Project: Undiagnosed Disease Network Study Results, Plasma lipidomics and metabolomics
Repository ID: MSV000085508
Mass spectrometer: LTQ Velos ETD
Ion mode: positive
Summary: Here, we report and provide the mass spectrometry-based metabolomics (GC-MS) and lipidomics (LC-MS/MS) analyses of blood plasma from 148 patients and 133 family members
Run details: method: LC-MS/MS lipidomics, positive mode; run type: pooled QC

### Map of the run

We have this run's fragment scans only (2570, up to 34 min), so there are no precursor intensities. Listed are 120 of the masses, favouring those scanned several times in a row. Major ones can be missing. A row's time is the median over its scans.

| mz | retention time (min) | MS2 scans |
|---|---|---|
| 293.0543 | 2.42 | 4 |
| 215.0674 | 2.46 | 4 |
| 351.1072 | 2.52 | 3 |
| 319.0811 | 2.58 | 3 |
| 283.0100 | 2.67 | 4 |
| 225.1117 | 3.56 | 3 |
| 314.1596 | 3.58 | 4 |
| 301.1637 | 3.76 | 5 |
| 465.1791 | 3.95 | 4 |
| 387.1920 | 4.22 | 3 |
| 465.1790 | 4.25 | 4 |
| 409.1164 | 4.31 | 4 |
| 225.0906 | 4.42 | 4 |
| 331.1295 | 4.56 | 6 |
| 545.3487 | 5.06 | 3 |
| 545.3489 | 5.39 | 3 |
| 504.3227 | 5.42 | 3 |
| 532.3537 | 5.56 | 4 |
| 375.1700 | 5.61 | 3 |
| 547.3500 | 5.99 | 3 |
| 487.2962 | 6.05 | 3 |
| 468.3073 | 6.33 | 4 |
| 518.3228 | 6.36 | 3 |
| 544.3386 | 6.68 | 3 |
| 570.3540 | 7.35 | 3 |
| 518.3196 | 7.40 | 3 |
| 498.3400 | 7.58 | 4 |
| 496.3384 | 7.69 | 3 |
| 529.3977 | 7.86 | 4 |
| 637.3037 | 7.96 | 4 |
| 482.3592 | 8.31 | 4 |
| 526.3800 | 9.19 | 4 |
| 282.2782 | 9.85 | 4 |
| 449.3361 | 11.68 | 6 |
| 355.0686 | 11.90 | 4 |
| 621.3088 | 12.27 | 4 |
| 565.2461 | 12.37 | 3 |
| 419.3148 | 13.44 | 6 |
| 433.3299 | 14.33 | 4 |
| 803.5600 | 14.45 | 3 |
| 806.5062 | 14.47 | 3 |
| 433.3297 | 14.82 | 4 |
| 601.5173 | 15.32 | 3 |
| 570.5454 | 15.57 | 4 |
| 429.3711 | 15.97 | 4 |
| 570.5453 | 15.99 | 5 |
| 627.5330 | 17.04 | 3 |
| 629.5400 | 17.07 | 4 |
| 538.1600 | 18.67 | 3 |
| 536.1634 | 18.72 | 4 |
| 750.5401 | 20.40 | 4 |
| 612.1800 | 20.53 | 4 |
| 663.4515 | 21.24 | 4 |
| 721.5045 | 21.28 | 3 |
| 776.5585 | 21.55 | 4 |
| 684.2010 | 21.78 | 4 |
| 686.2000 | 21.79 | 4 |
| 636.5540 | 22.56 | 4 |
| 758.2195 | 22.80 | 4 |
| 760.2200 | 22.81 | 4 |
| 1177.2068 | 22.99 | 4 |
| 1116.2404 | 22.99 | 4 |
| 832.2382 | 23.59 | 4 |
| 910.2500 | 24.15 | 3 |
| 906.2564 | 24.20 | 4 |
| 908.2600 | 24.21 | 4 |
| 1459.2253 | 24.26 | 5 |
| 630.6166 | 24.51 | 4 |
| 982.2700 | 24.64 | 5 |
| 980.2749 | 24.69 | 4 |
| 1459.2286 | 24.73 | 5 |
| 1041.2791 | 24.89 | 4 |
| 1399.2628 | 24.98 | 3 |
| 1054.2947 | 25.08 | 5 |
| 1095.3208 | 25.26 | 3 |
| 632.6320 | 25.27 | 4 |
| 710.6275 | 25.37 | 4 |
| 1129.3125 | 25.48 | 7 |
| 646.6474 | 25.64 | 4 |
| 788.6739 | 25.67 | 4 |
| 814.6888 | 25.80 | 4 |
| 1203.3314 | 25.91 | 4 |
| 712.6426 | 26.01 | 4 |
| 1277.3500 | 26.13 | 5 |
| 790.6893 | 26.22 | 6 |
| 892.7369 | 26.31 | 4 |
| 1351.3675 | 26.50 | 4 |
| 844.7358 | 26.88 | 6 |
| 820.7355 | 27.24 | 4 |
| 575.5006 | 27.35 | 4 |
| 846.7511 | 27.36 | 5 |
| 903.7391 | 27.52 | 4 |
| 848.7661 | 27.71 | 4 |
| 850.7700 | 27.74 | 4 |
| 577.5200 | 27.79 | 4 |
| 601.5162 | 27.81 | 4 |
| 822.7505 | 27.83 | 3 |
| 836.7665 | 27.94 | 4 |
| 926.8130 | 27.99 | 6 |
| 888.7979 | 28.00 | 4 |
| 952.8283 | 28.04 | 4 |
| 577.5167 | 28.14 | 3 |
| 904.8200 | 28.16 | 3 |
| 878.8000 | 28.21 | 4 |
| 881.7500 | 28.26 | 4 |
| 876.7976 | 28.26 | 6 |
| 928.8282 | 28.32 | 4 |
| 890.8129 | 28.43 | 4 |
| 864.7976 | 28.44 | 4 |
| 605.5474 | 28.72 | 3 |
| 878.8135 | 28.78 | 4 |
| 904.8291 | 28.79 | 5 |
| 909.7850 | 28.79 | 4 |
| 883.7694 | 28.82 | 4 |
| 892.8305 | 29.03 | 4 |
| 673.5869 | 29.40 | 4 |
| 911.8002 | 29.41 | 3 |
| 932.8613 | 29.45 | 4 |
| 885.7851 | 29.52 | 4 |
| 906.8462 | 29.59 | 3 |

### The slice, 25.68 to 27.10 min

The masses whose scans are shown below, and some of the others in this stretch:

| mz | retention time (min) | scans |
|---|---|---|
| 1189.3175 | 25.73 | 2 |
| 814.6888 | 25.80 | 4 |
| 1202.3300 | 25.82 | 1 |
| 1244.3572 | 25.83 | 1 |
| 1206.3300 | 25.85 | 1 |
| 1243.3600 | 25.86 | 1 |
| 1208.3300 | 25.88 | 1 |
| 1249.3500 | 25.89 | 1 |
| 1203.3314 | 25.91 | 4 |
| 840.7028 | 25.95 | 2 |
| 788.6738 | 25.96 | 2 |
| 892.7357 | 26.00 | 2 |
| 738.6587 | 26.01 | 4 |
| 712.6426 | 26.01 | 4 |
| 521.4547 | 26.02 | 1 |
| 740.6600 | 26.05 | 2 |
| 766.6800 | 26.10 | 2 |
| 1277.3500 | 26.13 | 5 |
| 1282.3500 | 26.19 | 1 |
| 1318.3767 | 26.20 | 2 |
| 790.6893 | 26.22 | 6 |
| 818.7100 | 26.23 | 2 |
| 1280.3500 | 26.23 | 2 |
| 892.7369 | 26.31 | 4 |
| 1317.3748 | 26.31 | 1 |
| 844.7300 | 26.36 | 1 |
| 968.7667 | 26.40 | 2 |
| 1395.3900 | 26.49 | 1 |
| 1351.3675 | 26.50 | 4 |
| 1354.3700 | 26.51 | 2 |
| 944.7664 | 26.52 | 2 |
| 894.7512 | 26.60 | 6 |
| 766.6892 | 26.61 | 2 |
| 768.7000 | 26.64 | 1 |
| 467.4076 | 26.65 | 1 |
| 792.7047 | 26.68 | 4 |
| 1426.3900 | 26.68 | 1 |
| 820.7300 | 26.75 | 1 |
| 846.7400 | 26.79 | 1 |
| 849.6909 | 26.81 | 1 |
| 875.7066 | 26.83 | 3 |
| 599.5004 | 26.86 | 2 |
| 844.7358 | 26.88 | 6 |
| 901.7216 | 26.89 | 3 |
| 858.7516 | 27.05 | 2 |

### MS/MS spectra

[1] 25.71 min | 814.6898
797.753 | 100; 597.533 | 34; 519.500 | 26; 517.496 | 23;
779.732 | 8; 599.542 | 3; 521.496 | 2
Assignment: Tentative composition C51H92NO6+. Some main peaks are unassigned, so the spectrum may be mixed.

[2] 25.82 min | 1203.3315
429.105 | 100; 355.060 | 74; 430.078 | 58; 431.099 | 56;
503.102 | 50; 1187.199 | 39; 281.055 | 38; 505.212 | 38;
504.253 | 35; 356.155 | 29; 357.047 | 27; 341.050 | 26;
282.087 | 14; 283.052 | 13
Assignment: Likely siloxane background ion. A better scan would help confirm this.

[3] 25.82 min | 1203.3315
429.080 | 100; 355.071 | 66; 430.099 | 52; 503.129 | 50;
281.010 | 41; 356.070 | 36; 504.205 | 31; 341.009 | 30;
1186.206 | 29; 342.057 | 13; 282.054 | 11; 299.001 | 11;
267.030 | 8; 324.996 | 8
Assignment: Likely siloxane background ion. A better scan would help confirm this.

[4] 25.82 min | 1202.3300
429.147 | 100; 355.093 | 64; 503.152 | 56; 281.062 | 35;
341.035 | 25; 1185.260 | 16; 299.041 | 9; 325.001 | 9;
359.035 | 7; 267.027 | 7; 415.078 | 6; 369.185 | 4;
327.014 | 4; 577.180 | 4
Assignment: Likely siloxane background ion. A better scan would help confirm this.

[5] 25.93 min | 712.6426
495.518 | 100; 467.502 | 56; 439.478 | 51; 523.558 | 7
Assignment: Tentative composition C43H86NO6+. A better scan would help confirm this.

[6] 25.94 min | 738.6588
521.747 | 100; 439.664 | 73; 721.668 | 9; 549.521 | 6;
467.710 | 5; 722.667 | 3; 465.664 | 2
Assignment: Ion formula C45H88NO6+; adduct and structure open. A better scan would help confirm this. Some main peaks are unassigned, so the spectrum may be mixed.

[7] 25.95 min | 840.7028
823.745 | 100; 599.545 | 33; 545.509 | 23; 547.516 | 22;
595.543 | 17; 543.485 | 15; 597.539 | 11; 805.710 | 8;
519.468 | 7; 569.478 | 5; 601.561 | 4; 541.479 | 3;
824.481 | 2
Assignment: Ion formula C53H94NO6+; adduct and structure open. A better scan would help confirm this. Some main peaks are unassigned, so the spectrum may be mixed.

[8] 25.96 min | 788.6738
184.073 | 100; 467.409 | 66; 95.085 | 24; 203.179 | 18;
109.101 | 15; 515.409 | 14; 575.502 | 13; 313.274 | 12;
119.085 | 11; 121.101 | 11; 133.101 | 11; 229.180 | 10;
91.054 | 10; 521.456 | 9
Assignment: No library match. No confident formula. Fragments with one fitting formula: 133.101 C10H13+, 121.101 C9H13+, 119.085 C9H11+, 109.101 C8H13+, 95.085 C7H11+, 91.054 C7H7+.

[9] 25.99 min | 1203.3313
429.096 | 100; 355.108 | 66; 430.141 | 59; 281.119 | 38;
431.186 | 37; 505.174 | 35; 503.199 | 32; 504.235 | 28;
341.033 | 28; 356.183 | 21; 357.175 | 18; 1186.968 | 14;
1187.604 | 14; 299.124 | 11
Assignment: Likely siloxane background ion. A better scan would help confirm this.

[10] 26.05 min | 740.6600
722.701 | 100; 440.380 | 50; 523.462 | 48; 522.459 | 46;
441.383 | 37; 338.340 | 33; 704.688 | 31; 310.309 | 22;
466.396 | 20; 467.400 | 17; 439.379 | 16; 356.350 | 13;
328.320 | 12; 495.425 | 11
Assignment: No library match. No confident formula.

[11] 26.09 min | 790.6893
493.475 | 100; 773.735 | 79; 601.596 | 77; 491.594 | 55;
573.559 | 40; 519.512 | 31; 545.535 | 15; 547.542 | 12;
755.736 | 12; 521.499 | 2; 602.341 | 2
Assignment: Tentative composition C49H92NO6+. A better scan would help confirm this.

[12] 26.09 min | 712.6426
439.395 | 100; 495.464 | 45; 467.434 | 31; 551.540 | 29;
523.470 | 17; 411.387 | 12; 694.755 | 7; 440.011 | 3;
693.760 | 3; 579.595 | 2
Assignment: Ion formula C43H86NO6+; adduct and structure open.
Assigned peaks: 523.470 = C33H63O4+; 551.540 = C36H71O3+

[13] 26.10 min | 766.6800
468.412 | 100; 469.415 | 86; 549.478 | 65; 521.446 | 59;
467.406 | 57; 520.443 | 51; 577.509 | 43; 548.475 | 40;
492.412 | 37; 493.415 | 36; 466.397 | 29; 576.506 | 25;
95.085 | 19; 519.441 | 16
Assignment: Ion formula C47H90NO6+; adduct and structure open. The selected precursor is its M+2 isotope peak.

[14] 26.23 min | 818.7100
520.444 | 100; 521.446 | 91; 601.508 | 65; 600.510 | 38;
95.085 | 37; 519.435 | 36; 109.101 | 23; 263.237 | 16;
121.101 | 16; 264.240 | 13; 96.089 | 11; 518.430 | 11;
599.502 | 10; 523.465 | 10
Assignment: Tentative composition C51H94NO6+. The selected precursor is its M+2 isotope peak.

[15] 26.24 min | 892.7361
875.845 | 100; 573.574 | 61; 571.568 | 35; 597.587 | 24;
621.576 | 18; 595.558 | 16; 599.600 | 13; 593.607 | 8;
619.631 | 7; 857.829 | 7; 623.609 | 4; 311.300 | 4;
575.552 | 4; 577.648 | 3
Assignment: Ion formula C57H98NO6+; adduct and structure open. A better scan would help confirm this.

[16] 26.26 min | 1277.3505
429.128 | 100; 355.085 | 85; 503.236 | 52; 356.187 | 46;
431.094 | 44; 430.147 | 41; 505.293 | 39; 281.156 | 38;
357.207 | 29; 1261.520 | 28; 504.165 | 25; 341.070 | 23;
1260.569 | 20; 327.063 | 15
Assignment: Likely siloxane background ion. A better scan would help confirm this.

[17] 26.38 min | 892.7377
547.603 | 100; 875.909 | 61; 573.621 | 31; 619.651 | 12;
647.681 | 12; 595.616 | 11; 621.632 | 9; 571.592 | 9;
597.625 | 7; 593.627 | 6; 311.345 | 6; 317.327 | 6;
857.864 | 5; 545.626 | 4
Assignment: Tentative composition C57H98NO6+.
Assigned peaks: 595.616 = C43H79+; 621.632 = C45H81+

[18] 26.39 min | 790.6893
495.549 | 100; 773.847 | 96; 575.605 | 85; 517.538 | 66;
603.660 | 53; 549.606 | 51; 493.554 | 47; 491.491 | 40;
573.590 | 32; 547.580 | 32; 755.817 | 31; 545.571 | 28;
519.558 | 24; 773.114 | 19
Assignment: Tentative composition C49H92NO6+.

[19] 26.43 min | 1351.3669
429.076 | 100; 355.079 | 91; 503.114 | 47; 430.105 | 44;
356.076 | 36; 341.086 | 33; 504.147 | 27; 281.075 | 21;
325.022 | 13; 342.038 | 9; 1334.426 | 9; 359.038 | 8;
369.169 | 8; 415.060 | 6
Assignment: Likely siloxane background ion. A better scan would help confirm this.

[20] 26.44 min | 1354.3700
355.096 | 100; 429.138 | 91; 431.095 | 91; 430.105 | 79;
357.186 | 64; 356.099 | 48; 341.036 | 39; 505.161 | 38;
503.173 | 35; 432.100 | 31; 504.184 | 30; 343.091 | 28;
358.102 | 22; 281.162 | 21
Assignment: Likely siloxane background ion. A better scan would help confirm this.

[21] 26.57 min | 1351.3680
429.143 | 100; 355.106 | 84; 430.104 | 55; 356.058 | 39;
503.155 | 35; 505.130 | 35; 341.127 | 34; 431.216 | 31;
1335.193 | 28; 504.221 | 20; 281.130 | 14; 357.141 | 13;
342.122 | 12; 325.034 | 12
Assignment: Likely siloxane background ion. A better scan would help confirm this.

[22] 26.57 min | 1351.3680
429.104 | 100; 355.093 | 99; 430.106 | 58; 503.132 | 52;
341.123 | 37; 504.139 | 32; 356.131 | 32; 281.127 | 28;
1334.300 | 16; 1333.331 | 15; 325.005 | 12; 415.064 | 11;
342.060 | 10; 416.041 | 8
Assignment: Likely siloxane background ion. A better scan would help confirm this.

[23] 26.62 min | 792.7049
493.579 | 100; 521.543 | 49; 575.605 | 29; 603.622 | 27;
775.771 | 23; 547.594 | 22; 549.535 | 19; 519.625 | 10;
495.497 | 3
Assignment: Tentative composition C49H94NO6+.

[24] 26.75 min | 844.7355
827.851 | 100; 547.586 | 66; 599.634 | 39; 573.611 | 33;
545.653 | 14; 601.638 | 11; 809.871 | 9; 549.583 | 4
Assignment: Tentative composition C53H98NO6+. A better scan would help confirm this.

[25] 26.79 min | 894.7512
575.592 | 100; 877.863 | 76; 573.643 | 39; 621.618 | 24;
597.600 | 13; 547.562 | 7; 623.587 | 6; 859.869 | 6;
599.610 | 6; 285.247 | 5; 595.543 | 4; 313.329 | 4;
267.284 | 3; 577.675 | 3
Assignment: Tentative composition C57H100NO6+.

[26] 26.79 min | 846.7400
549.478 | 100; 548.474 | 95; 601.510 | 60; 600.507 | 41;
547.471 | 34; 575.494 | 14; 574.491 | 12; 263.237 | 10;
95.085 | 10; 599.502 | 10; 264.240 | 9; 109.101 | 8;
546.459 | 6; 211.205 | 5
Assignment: Tentative composition C53H98NO6+. The selected precursor is its M+2 isotope peak.

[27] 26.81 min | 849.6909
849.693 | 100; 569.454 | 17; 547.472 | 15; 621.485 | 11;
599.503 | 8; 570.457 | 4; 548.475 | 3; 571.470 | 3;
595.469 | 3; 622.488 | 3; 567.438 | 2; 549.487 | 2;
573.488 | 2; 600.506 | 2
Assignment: Tentative composition C53H94NaO6+.
Assigned peaks: 547.472 = C35H63O4+; 549.487 = C35H65O4+; 573.488 = C37H65O4+; 599.503 = C39H67O4+; 621.485 = C39H66NaO4+; 849.693 = C53H94NaO6+ precursor

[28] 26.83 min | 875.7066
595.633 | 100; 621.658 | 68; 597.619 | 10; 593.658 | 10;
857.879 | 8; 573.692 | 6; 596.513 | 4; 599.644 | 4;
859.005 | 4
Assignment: Ion formula C55H96NaO6+; adduct and structure open. A better scan would help confirm this.

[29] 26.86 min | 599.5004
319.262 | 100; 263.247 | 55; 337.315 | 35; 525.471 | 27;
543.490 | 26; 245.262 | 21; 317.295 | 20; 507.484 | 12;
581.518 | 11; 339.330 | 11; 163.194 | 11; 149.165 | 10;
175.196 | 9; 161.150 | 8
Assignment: Tentative composition C39H67O4+.

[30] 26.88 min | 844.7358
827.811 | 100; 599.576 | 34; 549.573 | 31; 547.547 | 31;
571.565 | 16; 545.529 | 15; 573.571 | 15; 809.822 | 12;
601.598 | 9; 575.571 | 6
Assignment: Tentative composition C53H98NO6+.

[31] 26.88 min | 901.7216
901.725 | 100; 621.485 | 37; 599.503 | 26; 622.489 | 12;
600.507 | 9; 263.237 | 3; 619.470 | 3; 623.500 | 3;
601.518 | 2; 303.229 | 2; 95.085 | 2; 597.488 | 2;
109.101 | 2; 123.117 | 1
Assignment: Tentative composition C57H98NaO6+.
Assigned peaks: 95.085 = C7H11+; 109.101 = C8H13+; 263.237 = C18H31O+; 303.229 = C18H32NaO2+; 597.488 = C39H65O4+; 599.503 = C39H67O4+; 901.725 = C57H98NaO6+ precursor

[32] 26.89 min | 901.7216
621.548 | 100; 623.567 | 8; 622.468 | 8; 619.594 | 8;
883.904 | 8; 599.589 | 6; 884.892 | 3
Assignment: Ion formula C57H98NaO6+; adduct and structure open. A better scan would help confirm this.

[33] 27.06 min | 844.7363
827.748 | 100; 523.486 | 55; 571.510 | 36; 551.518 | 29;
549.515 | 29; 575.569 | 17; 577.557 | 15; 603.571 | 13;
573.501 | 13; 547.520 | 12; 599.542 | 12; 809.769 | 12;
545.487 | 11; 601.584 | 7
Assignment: Tentative composition C53H98NO6+.

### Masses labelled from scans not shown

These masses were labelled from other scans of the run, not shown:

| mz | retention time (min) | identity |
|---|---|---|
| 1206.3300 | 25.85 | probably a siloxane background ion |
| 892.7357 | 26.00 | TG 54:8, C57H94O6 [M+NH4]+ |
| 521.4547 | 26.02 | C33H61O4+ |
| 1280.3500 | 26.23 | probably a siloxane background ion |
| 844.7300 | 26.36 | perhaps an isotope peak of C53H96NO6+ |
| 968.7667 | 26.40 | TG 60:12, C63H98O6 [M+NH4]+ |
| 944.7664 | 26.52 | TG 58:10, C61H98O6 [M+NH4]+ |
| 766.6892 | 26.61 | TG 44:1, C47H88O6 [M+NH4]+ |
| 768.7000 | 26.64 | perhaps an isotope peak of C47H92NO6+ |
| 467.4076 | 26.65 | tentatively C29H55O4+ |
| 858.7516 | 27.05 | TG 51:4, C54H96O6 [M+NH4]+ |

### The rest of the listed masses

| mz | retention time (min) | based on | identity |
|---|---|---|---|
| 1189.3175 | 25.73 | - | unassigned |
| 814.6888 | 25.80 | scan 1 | tentatively C51H92NO6+ (the spectrum may be mixed) |
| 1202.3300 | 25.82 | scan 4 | probably a siloxane background ion |
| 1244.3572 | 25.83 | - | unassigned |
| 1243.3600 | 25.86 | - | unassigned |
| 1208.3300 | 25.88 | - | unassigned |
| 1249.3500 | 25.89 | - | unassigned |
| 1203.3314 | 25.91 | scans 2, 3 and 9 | probably a siloxane background ion |
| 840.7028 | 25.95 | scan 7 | probably C53H94NO6+ (the spectrum may be mixed) |
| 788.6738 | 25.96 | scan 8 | unassigned |
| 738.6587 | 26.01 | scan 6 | probably C45H88NO6+ (the spectrum may be mixed) |
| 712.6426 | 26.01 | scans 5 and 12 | tentatively C43H86NO6+ |
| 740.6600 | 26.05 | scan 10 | unassigned |
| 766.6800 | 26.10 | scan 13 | perhaps an isotope peak of C47H90NO6+ |
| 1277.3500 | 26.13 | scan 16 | probably a siloxane background ion |
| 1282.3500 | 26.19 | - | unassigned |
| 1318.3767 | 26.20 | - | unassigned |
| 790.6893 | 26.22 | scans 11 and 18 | tentatively C49H92NO6+ |
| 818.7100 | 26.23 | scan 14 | perhaps an isotope peak of C51H94NO6+ |
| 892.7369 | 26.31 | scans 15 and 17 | probably C57H98NO6+ |
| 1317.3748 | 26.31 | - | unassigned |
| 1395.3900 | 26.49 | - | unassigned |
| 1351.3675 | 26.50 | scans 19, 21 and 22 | probably a siloxane background ion |
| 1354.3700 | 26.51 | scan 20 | probably a siloxane background ion |
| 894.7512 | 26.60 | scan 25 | tentatively C57H100NO6+ |
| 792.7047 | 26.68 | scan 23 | tentatively C49H94NO6+ |
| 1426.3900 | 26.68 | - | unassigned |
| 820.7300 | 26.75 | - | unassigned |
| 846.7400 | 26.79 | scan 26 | perhaps an isotope peak of C53H98NO6+ |
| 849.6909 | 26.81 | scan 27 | tentatively C53H94NaO6+ |
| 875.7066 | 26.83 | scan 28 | probably C55H96NaO6+ |
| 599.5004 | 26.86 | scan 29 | tentatively C39H67O4+ |
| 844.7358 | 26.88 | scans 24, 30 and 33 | tentatively C53H98NO6+ |
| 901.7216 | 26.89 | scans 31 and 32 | tentatively C57H98NaO6+ |